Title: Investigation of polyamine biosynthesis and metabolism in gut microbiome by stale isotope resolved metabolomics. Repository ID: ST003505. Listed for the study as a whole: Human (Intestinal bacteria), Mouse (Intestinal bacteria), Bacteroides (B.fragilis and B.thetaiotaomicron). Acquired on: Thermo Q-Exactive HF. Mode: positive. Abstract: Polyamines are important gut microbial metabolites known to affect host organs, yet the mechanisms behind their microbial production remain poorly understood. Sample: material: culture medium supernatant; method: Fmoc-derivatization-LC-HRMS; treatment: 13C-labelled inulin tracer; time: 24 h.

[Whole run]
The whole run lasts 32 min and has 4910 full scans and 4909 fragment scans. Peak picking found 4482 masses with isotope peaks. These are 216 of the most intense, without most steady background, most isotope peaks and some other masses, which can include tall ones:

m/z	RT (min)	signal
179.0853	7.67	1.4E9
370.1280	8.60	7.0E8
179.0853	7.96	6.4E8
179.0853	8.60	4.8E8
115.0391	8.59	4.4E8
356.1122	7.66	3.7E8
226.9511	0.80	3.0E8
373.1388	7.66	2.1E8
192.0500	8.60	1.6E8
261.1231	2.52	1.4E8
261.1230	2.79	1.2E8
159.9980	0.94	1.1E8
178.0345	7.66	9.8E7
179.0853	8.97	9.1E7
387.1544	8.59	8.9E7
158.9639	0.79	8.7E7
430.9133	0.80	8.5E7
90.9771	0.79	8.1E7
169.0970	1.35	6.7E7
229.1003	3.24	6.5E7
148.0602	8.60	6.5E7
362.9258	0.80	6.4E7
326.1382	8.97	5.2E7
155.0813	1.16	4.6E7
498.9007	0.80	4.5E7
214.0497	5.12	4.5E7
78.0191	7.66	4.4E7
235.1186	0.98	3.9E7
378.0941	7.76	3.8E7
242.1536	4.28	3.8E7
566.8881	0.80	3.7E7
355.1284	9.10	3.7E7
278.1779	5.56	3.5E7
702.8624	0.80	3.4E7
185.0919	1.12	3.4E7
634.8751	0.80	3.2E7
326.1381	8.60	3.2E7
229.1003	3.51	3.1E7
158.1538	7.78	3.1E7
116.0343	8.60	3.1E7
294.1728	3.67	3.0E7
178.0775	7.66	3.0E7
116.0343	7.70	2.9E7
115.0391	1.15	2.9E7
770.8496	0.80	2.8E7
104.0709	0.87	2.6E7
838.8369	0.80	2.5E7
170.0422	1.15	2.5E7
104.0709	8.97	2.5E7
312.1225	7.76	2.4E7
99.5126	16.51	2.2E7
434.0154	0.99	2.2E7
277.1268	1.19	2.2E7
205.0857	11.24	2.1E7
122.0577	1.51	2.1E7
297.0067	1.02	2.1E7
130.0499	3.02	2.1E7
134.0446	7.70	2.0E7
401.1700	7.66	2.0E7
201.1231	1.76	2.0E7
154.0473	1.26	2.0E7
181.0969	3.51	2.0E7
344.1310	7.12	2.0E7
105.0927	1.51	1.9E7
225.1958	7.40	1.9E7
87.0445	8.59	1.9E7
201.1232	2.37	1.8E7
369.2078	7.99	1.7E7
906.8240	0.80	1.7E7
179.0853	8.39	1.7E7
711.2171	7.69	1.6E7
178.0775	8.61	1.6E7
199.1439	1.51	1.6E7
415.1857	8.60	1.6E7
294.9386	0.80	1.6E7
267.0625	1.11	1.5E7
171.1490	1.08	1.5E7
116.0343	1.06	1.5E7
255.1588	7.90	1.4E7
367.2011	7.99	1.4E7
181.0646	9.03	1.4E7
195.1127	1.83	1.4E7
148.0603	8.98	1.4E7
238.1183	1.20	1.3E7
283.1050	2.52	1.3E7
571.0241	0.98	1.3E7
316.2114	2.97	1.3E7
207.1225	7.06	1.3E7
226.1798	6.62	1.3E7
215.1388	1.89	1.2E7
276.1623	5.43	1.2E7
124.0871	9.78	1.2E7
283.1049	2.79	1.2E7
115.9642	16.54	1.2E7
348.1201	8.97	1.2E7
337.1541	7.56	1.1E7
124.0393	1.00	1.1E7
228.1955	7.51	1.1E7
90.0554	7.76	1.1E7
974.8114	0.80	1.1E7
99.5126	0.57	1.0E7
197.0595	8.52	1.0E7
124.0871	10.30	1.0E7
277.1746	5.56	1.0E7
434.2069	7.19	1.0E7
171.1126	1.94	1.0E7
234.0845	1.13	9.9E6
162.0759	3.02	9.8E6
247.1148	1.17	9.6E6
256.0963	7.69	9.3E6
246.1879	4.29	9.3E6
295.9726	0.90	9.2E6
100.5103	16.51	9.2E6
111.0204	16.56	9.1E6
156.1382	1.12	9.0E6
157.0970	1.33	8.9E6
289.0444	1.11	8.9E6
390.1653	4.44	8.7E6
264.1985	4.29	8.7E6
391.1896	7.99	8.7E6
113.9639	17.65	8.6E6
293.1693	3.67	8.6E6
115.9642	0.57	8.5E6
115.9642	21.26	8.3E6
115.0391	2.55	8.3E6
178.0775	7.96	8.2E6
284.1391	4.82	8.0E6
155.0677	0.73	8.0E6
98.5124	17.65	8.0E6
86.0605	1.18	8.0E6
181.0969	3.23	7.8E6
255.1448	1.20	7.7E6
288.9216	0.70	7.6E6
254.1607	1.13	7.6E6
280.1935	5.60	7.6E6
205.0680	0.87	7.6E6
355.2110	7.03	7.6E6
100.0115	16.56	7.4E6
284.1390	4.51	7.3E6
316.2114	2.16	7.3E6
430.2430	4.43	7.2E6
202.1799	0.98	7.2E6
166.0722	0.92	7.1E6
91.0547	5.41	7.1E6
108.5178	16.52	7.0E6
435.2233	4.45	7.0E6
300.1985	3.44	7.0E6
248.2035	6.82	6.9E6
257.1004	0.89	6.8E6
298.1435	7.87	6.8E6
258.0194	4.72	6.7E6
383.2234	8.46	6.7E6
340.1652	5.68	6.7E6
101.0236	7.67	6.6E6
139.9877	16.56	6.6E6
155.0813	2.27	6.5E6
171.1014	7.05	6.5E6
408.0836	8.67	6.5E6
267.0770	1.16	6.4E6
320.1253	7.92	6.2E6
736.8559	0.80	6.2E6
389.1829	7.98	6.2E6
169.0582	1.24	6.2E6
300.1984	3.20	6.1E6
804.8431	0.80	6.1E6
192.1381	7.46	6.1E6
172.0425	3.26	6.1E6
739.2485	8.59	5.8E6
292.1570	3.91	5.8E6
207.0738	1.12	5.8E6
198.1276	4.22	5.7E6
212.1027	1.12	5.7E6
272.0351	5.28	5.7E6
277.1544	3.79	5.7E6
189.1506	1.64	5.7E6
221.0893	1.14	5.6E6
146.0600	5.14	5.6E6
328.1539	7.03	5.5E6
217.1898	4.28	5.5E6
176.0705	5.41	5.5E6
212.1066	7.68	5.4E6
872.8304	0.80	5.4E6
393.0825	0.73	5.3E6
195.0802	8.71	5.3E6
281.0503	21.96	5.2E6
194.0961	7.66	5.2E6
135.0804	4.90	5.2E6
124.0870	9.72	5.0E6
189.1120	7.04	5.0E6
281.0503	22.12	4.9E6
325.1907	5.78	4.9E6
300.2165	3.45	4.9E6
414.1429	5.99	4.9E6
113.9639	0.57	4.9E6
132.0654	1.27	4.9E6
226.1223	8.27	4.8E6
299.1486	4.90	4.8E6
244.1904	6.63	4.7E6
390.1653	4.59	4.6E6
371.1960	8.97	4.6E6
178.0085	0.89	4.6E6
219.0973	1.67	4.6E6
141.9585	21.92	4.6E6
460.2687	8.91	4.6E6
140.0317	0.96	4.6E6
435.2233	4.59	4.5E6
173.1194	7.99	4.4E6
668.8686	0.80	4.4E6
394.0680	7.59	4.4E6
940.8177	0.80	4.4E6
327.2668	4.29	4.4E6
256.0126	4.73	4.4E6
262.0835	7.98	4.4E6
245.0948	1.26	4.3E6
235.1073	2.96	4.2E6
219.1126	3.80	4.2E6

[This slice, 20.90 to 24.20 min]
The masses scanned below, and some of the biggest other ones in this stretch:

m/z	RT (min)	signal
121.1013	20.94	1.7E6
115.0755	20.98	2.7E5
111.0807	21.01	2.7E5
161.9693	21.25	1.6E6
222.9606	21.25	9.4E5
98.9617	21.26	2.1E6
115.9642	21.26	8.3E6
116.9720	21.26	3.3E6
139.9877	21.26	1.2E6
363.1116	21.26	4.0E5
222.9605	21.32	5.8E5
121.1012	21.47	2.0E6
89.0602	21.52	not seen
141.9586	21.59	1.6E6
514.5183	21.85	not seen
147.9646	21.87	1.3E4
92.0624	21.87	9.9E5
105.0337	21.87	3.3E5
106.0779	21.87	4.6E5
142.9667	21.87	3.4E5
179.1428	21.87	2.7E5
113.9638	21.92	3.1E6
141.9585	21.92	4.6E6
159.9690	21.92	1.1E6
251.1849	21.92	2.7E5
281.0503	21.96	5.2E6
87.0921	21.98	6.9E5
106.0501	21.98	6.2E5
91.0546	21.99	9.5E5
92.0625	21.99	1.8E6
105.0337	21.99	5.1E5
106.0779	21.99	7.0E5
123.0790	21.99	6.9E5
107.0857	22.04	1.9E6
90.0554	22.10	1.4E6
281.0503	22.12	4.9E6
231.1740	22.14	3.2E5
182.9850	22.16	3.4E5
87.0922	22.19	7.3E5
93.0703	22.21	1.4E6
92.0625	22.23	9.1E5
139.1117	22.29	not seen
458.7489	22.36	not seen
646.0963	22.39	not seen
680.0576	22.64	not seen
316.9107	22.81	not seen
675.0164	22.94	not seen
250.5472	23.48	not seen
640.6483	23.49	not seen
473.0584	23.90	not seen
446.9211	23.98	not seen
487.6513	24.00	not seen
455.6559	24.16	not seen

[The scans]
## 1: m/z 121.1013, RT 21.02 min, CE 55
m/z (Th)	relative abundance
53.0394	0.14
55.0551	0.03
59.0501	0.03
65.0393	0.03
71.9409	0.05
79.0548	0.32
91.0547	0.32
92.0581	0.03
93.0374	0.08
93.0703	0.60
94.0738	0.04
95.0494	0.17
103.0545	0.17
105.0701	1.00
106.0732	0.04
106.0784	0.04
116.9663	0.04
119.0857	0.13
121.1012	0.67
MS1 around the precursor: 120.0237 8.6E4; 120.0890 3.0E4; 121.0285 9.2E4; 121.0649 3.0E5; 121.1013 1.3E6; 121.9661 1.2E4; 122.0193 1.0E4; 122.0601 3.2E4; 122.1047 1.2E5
Ion formula C9H13+; adduct and structure open. Estimated probability 1.00. Likely class: Benzene and substituted derivatives.
Assigned peaks:
53.0394 = C4H5+ (C5H8 lost)
79.0548 = C6H7+ (C3H6 lost)
91.0547 = C7H7+ (C2H6 lost)
93.0703 = C7H9+ (C2H4 lost)
105.0701 = C8H9+ (CH4 lost)
121.1012 = C9H13+ (precursor)

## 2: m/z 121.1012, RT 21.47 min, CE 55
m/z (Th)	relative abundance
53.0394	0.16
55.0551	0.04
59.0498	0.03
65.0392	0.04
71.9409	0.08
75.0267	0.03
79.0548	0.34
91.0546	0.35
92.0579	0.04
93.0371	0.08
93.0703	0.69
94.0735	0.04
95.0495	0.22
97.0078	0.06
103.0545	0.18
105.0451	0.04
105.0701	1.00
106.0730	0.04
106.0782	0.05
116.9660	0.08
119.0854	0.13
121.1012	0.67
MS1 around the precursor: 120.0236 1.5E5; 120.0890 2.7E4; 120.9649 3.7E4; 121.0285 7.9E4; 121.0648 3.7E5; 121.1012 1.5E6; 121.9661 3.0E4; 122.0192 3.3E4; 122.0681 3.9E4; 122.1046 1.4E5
Ion formula C9H13+; adduct and structure open. Estimated probability 1.00.
Assigned peaks:
53.0394 = C4H5+ (C5H8 lost)
55.0551 = C4H7+ (C5H6 lost)
65.0392 = C5H5+ (C4H8 lost)
79.0548 = C6H7+ (C3H6 lost)
91.0546 = C7H7+ (C2H6 lost)
93.0703 = C7H9+ (C2H4 lost)
105.0701 = C8H9+ (CH4 lost)
121.1012 = C9H13+ (precursor)

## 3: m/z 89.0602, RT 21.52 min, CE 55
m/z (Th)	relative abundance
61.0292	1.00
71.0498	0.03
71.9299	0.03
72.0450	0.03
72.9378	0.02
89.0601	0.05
Ion formula C4H9O2+; adduct and structure open. Estimated probability 0.92.
Structure candidates for C4H8O2 [M+H]+, most likely first:
Ethyl acetate, CCOC(C)=O 0.19
Isopropyl formate, CC(C)OC=O 0.06
none of these 0.75
Assigned peaks:
61.0292 = C2H5O2+ (C2H4 lost)
89.0601 = C4H9O2+ (precursor)

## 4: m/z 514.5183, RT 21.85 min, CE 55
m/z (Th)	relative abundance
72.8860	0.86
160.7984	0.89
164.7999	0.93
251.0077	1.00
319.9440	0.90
Reads as inorganic or metal-containing ion. Estimated probability 0.65.

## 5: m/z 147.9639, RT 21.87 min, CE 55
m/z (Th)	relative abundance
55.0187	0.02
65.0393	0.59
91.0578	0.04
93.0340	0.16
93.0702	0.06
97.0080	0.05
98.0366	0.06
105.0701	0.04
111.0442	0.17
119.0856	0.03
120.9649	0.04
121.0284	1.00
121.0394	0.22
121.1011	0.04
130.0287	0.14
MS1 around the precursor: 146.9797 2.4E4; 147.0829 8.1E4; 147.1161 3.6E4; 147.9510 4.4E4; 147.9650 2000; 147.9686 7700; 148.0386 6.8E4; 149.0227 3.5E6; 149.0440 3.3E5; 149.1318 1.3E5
Unknown. The spectrum may be mixed.

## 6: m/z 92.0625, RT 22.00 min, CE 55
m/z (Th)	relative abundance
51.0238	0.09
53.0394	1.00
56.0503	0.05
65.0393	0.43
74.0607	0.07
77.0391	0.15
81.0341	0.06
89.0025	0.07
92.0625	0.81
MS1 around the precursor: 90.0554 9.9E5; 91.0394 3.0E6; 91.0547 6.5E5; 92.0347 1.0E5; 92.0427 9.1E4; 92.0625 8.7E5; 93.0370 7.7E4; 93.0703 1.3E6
By mass alone: 77.0391 C6H5+.

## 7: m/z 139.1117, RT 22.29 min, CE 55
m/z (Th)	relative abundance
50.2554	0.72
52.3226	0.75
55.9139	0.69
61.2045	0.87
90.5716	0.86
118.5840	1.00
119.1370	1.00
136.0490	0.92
Tentative composition C9H15O+. Some main peaks are unassigned, so the spectrum may be mixed.

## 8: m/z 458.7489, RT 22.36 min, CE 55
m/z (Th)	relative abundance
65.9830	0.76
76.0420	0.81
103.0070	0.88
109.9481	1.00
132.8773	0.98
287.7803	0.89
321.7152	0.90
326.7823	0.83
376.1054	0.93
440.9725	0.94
Reads as inorganic or metal-containing ion. Estimated probability 0.65.

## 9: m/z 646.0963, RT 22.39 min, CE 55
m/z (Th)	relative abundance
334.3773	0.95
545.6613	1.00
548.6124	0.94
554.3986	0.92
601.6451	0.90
Reads as inorganic or metal-containing ion. Estimated probability 0.65.

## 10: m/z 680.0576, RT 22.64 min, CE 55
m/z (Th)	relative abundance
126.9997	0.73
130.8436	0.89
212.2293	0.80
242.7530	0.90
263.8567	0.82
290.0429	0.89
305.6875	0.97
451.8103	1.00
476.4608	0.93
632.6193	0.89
Reads as inorganic or metal-containing ion. Estimated probability 0.65.

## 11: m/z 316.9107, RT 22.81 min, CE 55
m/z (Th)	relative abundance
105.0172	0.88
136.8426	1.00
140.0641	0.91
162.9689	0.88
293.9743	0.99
Reads as inorganic or metal-containing ion. Estimated probability 0.65.

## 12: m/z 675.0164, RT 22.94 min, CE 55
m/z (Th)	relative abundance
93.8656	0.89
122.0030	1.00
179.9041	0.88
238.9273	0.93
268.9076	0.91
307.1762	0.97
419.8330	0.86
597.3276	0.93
Reads as inorganic or metal-containing ion. Estimated probability 0.65.

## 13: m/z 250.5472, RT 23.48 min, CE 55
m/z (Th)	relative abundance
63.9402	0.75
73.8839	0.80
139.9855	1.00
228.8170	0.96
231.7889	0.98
Reads as inorganic or metal-containing ion. Estimated probability 0.65.

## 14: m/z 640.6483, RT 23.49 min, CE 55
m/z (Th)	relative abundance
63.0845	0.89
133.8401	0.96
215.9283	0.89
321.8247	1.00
Reads as inorganic or metal-containing ion. Estimated probability 0.65.

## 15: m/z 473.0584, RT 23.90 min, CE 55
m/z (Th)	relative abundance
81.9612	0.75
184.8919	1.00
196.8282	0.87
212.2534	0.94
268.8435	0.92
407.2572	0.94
Reads as inorganic or metal-containing ion. Estimated probability 0.65.

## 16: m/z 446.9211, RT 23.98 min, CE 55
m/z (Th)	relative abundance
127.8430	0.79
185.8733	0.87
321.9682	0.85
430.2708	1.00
Reads as inorganic or metal-containing ion. Estimated probability 0.65.

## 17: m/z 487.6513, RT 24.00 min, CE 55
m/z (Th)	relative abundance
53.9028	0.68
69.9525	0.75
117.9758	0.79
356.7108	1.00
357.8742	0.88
Reads as inorganic or metal-containing ion. Estimated probability 0.65.

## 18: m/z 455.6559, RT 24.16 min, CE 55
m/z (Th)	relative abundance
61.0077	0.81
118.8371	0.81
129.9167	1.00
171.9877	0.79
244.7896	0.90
Reads as inorganic or metal-containing ion. Estimated probability 0.65.

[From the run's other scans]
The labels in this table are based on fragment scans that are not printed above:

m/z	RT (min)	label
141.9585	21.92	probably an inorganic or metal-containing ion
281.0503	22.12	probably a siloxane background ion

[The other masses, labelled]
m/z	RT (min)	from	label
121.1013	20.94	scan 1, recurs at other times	C9H13+ (perhaps background, or a peak's tail)
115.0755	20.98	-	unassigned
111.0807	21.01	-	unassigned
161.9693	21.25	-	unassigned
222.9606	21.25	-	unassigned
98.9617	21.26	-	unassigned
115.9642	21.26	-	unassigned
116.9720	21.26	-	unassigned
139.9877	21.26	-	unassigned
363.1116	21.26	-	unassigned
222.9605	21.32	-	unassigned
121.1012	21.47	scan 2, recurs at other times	C9H13+ (perhaps background, or a peak's tail)
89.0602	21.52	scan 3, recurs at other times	C4H9O2+ (not in the survey scan, so doubtful) (perhaps background, or a peak's tail)
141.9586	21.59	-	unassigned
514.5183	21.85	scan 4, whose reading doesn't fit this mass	unassigned
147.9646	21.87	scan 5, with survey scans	probably an isotope peak of 146.9612
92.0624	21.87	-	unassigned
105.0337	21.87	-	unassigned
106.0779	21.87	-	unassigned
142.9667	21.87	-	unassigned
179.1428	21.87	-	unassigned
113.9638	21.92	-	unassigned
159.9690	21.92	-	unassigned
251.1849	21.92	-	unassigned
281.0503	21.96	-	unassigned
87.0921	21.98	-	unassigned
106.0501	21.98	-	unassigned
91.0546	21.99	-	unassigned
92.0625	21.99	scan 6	unassigned
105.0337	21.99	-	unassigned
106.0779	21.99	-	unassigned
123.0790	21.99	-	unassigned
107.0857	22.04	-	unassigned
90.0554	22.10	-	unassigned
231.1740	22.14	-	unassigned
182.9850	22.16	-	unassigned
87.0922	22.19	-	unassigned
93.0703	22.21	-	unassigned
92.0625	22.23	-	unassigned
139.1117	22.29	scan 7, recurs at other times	tentatively C9H15O+ (the spectrum may be mixed) (not in the survey scan, so doubtful) (perhaps background, or a peak's tail)
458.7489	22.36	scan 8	probably an inorganic or metal-containing ion (not in the survey scan, so doubtful)
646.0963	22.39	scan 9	probably an inorganic or metal-containing ion (not in the survey scan, so doubtful)
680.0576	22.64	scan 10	probably an inorganic or metal-containing ion (not in the survey scan, so doubtful)
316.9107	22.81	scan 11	probably an inorganic or metal-containing ion (not in the survey scan, so doubtful)
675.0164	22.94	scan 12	probably an inorganic or metal-containing ion (not in the survey scan, so doubtful)
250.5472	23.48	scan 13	probably an inorganic or metal-containing ion (not in the survey scan, so doubtful)
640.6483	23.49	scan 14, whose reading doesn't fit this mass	unassigned
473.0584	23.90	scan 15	probably an inorganic or metal-containing ion (not in the survey scan, so doubtful)
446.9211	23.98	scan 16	probably an inorganic or metal-containing ion (not in the survey scan, so doubtful)
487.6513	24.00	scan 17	probably an inorganic or metal-containing ion (not in the survey scan, so doubtful)
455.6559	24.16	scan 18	probably an inorganic or metal-containing ion (not in the survey scan, so doubtful)